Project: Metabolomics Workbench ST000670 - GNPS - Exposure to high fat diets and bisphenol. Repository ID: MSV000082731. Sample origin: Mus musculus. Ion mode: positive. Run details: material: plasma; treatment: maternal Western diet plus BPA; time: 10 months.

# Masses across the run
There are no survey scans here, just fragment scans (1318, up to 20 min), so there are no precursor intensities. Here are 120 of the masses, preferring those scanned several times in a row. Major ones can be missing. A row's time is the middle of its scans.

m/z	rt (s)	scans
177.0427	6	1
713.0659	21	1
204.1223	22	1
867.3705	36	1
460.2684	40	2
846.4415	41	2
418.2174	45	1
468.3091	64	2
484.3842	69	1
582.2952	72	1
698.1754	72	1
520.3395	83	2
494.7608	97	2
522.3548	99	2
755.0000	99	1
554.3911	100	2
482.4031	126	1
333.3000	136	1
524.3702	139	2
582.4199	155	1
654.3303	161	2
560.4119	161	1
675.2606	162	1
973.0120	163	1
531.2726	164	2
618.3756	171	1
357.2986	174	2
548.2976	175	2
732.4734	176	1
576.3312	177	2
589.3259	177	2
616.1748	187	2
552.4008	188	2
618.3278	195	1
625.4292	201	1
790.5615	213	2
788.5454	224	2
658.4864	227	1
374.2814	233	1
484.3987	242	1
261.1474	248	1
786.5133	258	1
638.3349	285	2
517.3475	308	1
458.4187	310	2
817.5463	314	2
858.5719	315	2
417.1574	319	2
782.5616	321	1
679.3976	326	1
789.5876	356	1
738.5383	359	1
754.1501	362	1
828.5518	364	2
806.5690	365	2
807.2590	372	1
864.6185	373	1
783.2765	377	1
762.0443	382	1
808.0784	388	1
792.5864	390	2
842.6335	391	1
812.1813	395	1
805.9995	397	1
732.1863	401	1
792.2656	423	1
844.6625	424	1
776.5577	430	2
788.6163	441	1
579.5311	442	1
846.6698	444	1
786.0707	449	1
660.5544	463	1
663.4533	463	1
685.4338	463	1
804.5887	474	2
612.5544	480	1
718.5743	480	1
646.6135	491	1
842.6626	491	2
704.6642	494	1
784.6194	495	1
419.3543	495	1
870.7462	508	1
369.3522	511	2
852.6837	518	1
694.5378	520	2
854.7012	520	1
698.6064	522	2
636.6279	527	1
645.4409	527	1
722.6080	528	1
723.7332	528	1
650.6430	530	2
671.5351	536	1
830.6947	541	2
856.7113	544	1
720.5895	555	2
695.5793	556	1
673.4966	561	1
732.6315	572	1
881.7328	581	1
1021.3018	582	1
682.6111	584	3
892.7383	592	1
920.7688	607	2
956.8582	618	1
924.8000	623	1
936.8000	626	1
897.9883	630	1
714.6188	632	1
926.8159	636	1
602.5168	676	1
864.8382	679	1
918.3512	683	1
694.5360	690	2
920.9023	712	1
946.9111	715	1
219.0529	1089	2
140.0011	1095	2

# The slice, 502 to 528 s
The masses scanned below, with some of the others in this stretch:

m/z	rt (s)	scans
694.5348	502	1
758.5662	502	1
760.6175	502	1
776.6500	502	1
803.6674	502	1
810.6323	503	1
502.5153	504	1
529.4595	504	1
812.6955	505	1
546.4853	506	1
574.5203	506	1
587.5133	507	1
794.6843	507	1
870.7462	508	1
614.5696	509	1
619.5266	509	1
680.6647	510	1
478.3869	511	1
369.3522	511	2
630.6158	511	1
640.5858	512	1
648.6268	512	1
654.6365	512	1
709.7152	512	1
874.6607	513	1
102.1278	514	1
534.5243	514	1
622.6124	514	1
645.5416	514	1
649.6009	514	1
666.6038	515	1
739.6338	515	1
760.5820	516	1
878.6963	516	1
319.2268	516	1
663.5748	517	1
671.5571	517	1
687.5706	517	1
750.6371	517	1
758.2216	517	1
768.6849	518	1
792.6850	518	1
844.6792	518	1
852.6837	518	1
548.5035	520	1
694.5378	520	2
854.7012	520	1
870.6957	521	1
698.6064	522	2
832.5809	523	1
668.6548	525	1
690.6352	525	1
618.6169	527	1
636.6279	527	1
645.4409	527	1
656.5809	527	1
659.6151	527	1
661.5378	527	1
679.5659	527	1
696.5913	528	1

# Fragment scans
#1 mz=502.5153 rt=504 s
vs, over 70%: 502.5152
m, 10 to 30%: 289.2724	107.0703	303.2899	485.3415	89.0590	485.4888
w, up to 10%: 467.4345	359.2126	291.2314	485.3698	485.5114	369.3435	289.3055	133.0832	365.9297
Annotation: Neutral losses: NH3 to 485.4888. Low-mass fragments fit 107.0703 C4H11O3+, 89.0590 C4H9O2+. Possible markers: 89.0590 (polyethylene glycol unit).

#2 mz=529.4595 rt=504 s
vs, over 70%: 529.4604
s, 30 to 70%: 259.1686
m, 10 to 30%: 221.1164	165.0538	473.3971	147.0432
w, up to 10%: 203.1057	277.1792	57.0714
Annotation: [M+H]+ of C35H60O3; a weak lead is CCCCCCCCCCCCCCCCCCOC(=O)C=Cc1cc(C(C)(C)C)c(O)c(C(C)(C)C)c1 or something close to it. (p = 0.69). Likely class: Fatty Acyls.
Annotated peaks:
m/z 147.0432 C9H7O2+
m/z 165.0538 C9H9O3+
m/z 203.1057 C13H15O2+
m/z 221.1164 C13H17O3+
m/z 259.1686 C17H23O2+
m/z 277.1792 C17H25O3+
m/z 473.3971 C31H53O3+ (loss of C4H8)
m/z 529.4604 C35H61O3+ (precursor)

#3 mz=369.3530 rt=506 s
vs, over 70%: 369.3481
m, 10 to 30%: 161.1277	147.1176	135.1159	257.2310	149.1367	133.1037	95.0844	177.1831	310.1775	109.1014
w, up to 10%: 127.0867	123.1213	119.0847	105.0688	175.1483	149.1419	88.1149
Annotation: Low-mass fragments fit 147.1176 C11H15+, 135.1159 C10H15+, 119.0847 C9H11+, 109.1014 C8H13+.

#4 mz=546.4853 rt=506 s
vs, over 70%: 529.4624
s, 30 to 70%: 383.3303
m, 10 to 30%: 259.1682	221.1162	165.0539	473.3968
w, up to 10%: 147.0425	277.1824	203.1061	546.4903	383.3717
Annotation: Appears at about the same time as scan 2, and together they fit one molecule, C35H60O3, as [M+H]+ there and [M+NH4]+ here. [M+NH4]+ of C35H60O3; a weak lead is CCCCCCCCCCCCCCCCCCOC(=O)C=Cc1cc(C(C)(C)C)c(O)c(C(C)(C)C)c1 or something close to it. (p = 0.65).
Annotated peaks:
m/z 165.0539 C9H9O3+
m/z 203.1061 C13H15O2+
m/z 221.1162 C13H17O3+
m/z 259.1682 C17H23O2+
m/z 473.3968 C31H53O3+ (loss of C4H11N)
m/z 529.4624 C35H61O3+ (loss of NH3)
m/z 546.4903 C35H64NO3+ (precursor)

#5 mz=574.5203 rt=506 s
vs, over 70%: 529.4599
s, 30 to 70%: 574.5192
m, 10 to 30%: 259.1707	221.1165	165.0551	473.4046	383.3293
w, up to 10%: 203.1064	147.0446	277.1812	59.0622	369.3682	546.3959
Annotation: Ion C37H68NO3+, likely [M+NH4]+ of C37H64O3; structure open. (p = 0.80).
Structure candidates for C37H64O3 [M+NH4]+, most likely first:
CCCCCCCCCCCCCCCCCCCCOC(=O)C=Cc1cc(C(C)(C)C)c(O)c(C(C)(C)C)c1 (in silico): 20%
something else: 80%
Annotated peaks:
m/z 147.0446 C9H7O2+
m/z 165.0551 C9H9O3+
m/z 203.1064 C13H15O2+
m/z 221.1165 C13H17O3+
m/z 259.1707 C17H23O2+
m/z 529.4599 C35H61O3+ (loss of C2H7N)
m/z 574.5192 C37H68NO3+ (precursor)

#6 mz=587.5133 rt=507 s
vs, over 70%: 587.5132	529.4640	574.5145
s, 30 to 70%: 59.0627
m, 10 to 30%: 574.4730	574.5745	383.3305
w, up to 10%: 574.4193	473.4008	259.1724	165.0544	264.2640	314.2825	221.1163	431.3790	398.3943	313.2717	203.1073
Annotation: Composition C37H67N2O3+; not identified further. This ion alone may not settle the call.

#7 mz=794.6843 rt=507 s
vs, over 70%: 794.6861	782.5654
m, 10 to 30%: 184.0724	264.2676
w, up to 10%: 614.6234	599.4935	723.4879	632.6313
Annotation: Ion formula probably C48H92NO7+. This scan alone may not settle the call.

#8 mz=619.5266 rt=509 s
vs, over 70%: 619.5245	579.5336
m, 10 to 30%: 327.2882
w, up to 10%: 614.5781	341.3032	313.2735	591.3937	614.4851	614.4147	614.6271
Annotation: Ion formula probably C37H72NaO5+.
Annotated peaks:
m/z 313.2735 C19H37O3+
m/z 327.2882 C20H39O3+
m/z 341.3032 C21H41O3+
m/z 619.5245 C37H72NaO5+ (precursor)

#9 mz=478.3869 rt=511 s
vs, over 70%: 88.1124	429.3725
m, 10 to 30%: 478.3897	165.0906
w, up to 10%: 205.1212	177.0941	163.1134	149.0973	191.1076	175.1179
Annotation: Ion formula probably C29H52NO4+. (p = 0.59).
Annotated peaks:
m/z 88.1124 C5H14N+
m/z 165.0906 C10H13O2+
m/z 205.1212 C13H17O2+
m/z 478.3897 C29H52NO4+ (precursor)

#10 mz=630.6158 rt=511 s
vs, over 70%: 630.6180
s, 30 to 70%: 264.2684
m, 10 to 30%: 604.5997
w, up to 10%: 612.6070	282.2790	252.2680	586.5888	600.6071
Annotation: Composition C42H80NO2+; not identified further. (p = 1.00). Likely class: Sphingolipids.
Annotated peaks:
m/z 252.2680 C17H34N+
m/z 264.2684 C18H34N+
m/z 282.2790 C18H36NO+
m/z 586.5888 C40H76NO+ (loss of C2H4O)
m/z 604.5997 C40H78NO2+ (loss of C2H2)
m/z 612.6070 C42H78NO+ (loss of H2O)
m/z 630.6180 C42H80NO2+ (precursor)

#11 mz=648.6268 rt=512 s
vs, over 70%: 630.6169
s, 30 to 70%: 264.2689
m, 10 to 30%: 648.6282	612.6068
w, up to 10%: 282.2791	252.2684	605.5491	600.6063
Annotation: Lipid: Cer 18:1;O2/24:1 (C42H81NO3, [M+H]+).
Annotated peaks:
m/z 264.2689 C18H34N+
m/z 282.2791 C18H36NO+
m/z 612.6068 C42H78NO+ (loss of 2 H2O)
m/z 630.6169 C42H80NO2+ (loss of H2O)
m/z 648.6282 C42H82NO3+ (precursor)

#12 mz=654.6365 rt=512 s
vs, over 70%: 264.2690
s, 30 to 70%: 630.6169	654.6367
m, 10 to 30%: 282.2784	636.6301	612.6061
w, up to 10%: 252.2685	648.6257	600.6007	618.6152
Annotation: Ion C41H84NO4+, likely [M+H]+ of C41H83NO4; structure open. (p = 0.77). Likely class: Sphingolipids.
Annotated peaks:
m/z 252.2685 C17H34N+
m/z 264.2690 C18H34N+
m/z 282.2784 C18H36NO+
m/z 636.6301 C41H82NO3+ (loss of H2O)
m/z 654.6367 C41H84NO4+ (precursor)

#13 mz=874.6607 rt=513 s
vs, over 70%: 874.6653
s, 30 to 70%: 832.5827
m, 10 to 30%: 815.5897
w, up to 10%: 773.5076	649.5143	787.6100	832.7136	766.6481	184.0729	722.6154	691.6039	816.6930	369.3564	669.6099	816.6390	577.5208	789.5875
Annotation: Ion formula probably C50H94NNaO7P+. This ion alone may not settle the call.

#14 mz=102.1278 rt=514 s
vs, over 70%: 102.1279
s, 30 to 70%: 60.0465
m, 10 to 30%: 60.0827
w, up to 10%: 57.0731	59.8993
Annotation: Ion formula probably C6H16N+.

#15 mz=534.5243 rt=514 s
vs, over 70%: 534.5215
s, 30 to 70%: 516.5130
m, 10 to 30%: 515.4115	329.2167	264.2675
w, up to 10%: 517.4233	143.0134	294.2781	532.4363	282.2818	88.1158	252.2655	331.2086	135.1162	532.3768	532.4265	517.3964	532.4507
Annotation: Cer 18:1;O2/17:0, C35H69NO3, [M+H-H2O]+; ceramide by its class-specific fragments.
Annotated peaks:
m/z 135.1162 C10H15+
m/z 264.2675 C18H34N+
m/z 294.2781 C19H36NO+
m/z 516.5130 C35H66NO+ (loss of H2O)
m/z 534.5215 C35H68NO2+ (precursor)

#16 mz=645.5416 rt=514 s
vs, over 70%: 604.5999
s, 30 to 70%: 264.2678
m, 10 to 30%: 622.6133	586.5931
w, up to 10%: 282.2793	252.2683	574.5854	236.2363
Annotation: Composition C39H74NaO5+; not identified further. This ion alone may not settle the call. Much of the strong signal is not assigned to this ion.

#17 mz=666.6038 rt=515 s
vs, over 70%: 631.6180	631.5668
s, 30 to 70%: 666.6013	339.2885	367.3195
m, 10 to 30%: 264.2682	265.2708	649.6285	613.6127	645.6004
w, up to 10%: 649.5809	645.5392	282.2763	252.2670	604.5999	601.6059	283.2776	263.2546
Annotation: Composition C41H80NO5+; not identified further. (p = 1.00).
Annotated peaks:
m/z 264.2682 C18H34N+
m/z 339.2885 C21H39O3+
m/z 367.3195 C23H43O3+
m/z 631.5668 C41H75O4+ (loss of H2O + NH3)
m/z 666.6013 C41H80NO5+ (precursor)

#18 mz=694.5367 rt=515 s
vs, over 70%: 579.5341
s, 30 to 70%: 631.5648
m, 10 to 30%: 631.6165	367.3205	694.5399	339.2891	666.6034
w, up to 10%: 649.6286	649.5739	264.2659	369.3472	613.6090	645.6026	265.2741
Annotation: Reads as inorganic or metal-containing ion. (p = 0.80)

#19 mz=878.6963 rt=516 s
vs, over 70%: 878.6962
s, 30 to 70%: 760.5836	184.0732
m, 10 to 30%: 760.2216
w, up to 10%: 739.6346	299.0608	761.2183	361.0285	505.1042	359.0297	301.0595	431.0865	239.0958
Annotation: Ion formula probably C52H97NO7P+.

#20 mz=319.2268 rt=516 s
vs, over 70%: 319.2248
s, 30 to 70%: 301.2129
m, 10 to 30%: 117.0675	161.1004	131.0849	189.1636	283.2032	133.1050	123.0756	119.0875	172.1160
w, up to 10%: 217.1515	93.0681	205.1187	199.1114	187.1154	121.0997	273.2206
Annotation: Composition C20H31O3+; not identified further.

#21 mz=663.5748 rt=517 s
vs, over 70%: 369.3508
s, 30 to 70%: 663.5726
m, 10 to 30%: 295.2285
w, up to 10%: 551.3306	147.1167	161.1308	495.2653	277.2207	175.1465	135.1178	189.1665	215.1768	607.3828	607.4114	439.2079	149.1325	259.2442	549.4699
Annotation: Ion C45H75O3+, likely [M+H]+ of C45H74O3; structure open. (p = 0.91). Likely class: Steroids and steroid derivatives.
Annotated peaks:
m/z 147.1167 C11H15+
m/z 369.3508 C27H45+
m/z 663.5726 C45H75O3+ (precursor)

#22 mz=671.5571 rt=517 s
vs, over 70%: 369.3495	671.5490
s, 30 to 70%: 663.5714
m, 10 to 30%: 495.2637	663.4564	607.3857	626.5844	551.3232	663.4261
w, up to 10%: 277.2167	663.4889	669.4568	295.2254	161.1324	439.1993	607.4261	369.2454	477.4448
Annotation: Ion formula probably C41H76NaO5+. This ion alone may not settle the call.

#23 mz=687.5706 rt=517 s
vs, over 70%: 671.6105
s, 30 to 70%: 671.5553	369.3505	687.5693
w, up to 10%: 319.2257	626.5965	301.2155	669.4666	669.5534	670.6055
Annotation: Ion formula probably C47H75O3+. This scan alone may not settle the call. Much of the strong signal is not assigned to this ion.

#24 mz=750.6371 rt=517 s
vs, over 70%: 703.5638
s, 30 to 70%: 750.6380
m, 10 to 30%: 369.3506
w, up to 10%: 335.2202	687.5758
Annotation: Ranked ion formulas (unconfirmed): C49H84NO4+, score 0.17.

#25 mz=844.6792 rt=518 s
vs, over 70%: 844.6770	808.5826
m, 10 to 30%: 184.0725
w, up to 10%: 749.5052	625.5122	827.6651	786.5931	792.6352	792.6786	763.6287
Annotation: Ion formula probably C48H95NO8P+.

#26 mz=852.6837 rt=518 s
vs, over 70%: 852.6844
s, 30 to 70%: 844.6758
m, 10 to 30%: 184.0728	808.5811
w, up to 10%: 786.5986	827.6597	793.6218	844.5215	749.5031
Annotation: Ion formula probably C50H95NO7P+. This scan alone may not settle the call.

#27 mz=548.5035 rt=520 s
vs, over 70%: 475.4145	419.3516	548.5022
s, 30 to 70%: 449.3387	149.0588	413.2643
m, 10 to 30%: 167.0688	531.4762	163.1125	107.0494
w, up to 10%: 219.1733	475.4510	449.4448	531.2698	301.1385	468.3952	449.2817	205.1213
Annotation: [M+NH4]+ of C35H62O3; probably Irganox 1076, CCCCCCCCCCCCCCCCCCOC(=O)CCc1cc(C(C)(C)C)c(O)c(C(C)(C)C)c1 or a near isomer. (p = 0.83). Likely class: Fatty Acyls.
Structure candidates for C35H62O3 [M+NH4]+, most likely first:
Irganox 1076, CCCCCCCCCCCCCCCCCCOC(=O)CCc1cc(C(C)(C)C)c(O)c(C(C)(C)C)c1: 48%
octadecyl 3-(2,3-ditert-butyl-4-hydroxyphenyl)propanoate, CCCCCCCCCCCCCCCCCCOC(=O)CCc1ccc(O)c(C(C)(C)C)c1C(C)(C)C: 3%
something else: 49%
Annotated peaks:
m/z 107.0494 C7H7O+
m/z 149.0588 C9H9O2+
m/z 163.1125 C11H15O+
m/z 219.1733 C15H23O+
m/z 419.3516 C27H47O3+
m/z 475.4145 C31H55O3+ (loss of C4H11N)
m/z 475.4510 C32H59O2+ (loss of C3H7NO)
m/z 531.4762 C35H63O3+ (loss of NH3)
m/z 548.5022 C35H66NO3+ (precursor)

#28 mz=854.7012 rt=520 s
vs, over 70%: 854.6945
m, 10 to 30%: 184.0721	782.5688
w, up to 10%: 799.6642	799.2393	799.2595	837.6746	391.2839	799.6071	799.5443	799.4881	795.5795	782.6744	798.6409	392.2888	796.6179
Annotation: Lipid: PC O-42:3 (C50H96NO7P, [M+H]+). Sum composition; the individual chains are not resolved.
Annotated peaks:
m/z 184.0721 C5H15NO4P+
m/z 391.2839 C24H39O4+
m/z 837.6746 C50H94O7P+ (loss of NH3)
m/z 854.6945 C50H97NO7P+ (precursor)

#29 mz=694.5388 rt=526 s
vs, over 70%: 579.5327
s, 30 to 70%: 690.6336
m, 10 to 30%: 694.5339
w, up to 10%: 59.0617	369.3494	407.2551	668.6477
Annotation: Composition C37H77NO8P+; not identified further. This scan alone may not settle the call.

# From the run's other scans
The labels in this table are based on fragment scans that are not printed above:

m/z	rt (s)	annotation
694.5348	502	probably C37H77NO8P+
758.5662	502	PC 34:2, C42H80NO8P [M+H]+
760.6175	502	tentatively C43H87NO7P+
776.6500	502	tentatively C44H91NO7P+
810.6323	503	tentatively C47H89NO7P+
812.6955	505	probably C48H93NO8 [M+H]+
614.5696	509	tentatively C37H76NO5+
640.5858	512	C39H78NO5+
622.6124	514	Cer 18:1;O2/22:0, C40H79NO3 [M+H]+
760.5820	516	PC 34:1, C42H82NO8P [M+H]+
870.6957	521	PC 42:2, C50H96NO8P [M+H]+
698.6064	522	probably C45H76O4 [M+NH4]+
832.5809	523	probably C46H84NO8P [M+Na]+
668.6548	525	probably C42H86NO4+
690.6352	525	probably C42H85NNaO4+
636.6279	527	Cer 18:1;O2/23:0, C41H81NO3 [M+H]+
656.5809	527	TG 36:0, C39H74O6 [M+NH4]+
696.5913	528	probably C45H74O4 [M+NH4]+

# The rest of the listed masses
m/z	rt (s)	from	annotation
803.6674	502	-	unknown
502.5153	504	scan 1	unknown
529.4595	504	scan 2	tentatively CCCCCCCCCCCCCCCCCCOC(=O)C=Cc1cc(C(C)(C)C)c(O)c(C(C)(C)C)c1 or an isomer, C35H60O3 [M+H]+, usually a lab contaminant
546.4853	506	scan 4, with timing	probably [M+NH4]+ of the molecule that gives 529.4595 (C35H60O3), usually a lab contaminant
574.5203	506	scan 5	probably C37H64O3 [M+NH4]+
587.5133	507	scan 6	probably C37H67N2O3+
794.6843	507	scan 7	tentatively C48H92NO7+
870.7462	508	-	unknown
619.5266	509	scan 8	tentatively C37H72NaO5+
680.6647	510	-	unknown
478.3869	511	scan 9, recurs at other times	tentatively C29H52NO4+ (perhaps background, or a peak's tail)
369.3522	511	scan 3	unknown
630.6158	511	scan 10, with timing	probably [M+H-H2O]+ of the molecule that gives 648.6268 (Cer 18:1;O2/24:1)
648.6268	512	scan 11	Cer 18:1;O2/24:1, C42H81NO3 [M+H]+
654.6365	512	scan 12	probably C41H83NO4 [M+H]+
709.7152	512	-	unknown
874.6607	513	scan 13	tentatively C50H94NNaO7P+
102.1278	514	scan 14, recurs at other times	tentatively C6H16N+ (perhaps background, or a peak's tail)
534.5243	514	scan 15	Cer 18:1;O2/17:0, C35H69NO3 [M+H-H2O]+
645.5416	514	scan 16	probably C39H74NaO5+ (the spectrum may be mixed)
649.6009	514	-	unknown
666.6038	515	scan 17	C41H80NO5+
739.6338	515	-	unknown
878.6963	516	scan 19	tentatively C52H97NO7P+
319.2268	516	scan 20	probably C20H31O3+
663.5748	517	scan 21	probably C45H74O3 [M+H]+
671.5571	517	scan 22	tentatively C41H76NaO5+
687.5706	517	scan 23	tentatively C47H75O3+ (the spectrum may be mixed)
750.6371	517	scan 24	unknown
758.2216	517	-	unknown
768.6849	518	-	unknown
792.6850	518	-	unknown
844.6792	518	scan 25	tentatively C48H95NO8P+
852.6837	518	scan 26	tentatively C50H95NO7P+
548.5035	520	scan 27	likely Irganox 1076 or an isomer, C35H62O3 [M+NH4]+, usually a lab contaminant
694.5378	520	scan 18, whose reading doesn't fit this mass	unknown
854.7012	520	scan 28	PC O-42:3, C50H96NO7P [M+H]+
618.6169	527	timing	probably [M+H-H2O]+ of the molecule that gives 636.6279 (Cer 18:1;O2/23:0)
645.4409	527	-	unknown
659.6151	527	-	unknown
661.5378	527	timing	probably [M+Na]+ of the molecule that gives 656.5809 (TG 36:0)
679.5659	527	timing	probably [M+H]+ of the molecule that gives 696.5913 (C45H74O4)

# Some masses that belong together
- At 504 s, 2 masses probably come from one molecule, tentatively CCCCCCCCCCCCCCCCCCOC(=O)C=Cc1cc(C(C)(C)C)c(O)c(C(C)(C)C)c1 or an isomer (C35H60O3), usually a lab contaminant: 529.4595 [M+H]+ and 546.4853 [M+NH4]+.
- At 512 s, 2 masses probably come from one molecule, Cer 18:1;O2/24:1 (C42H81NO3): 648.6268 [M+H]+ and 630.6158 [M+H-H2O]+.
- At 527 s, 2 masses probably come from one molecule, Cer 18:1;O2/23:0 (C41H81NO3): 636.6279 [M+H]+ and 618.6169 [M+H-H2O]+.
- At 527 s, 2 masses probably come from one molecule, TG 36:0 (C39H74O6): 656.5809 [M+NH4]+ and 661.5378 [M+Na]+.
- At 528 s, 2 masses probably come from one molecule, C45H74O4: 696.5913 [M+NH4]+ and 679.5659 [M+H]+.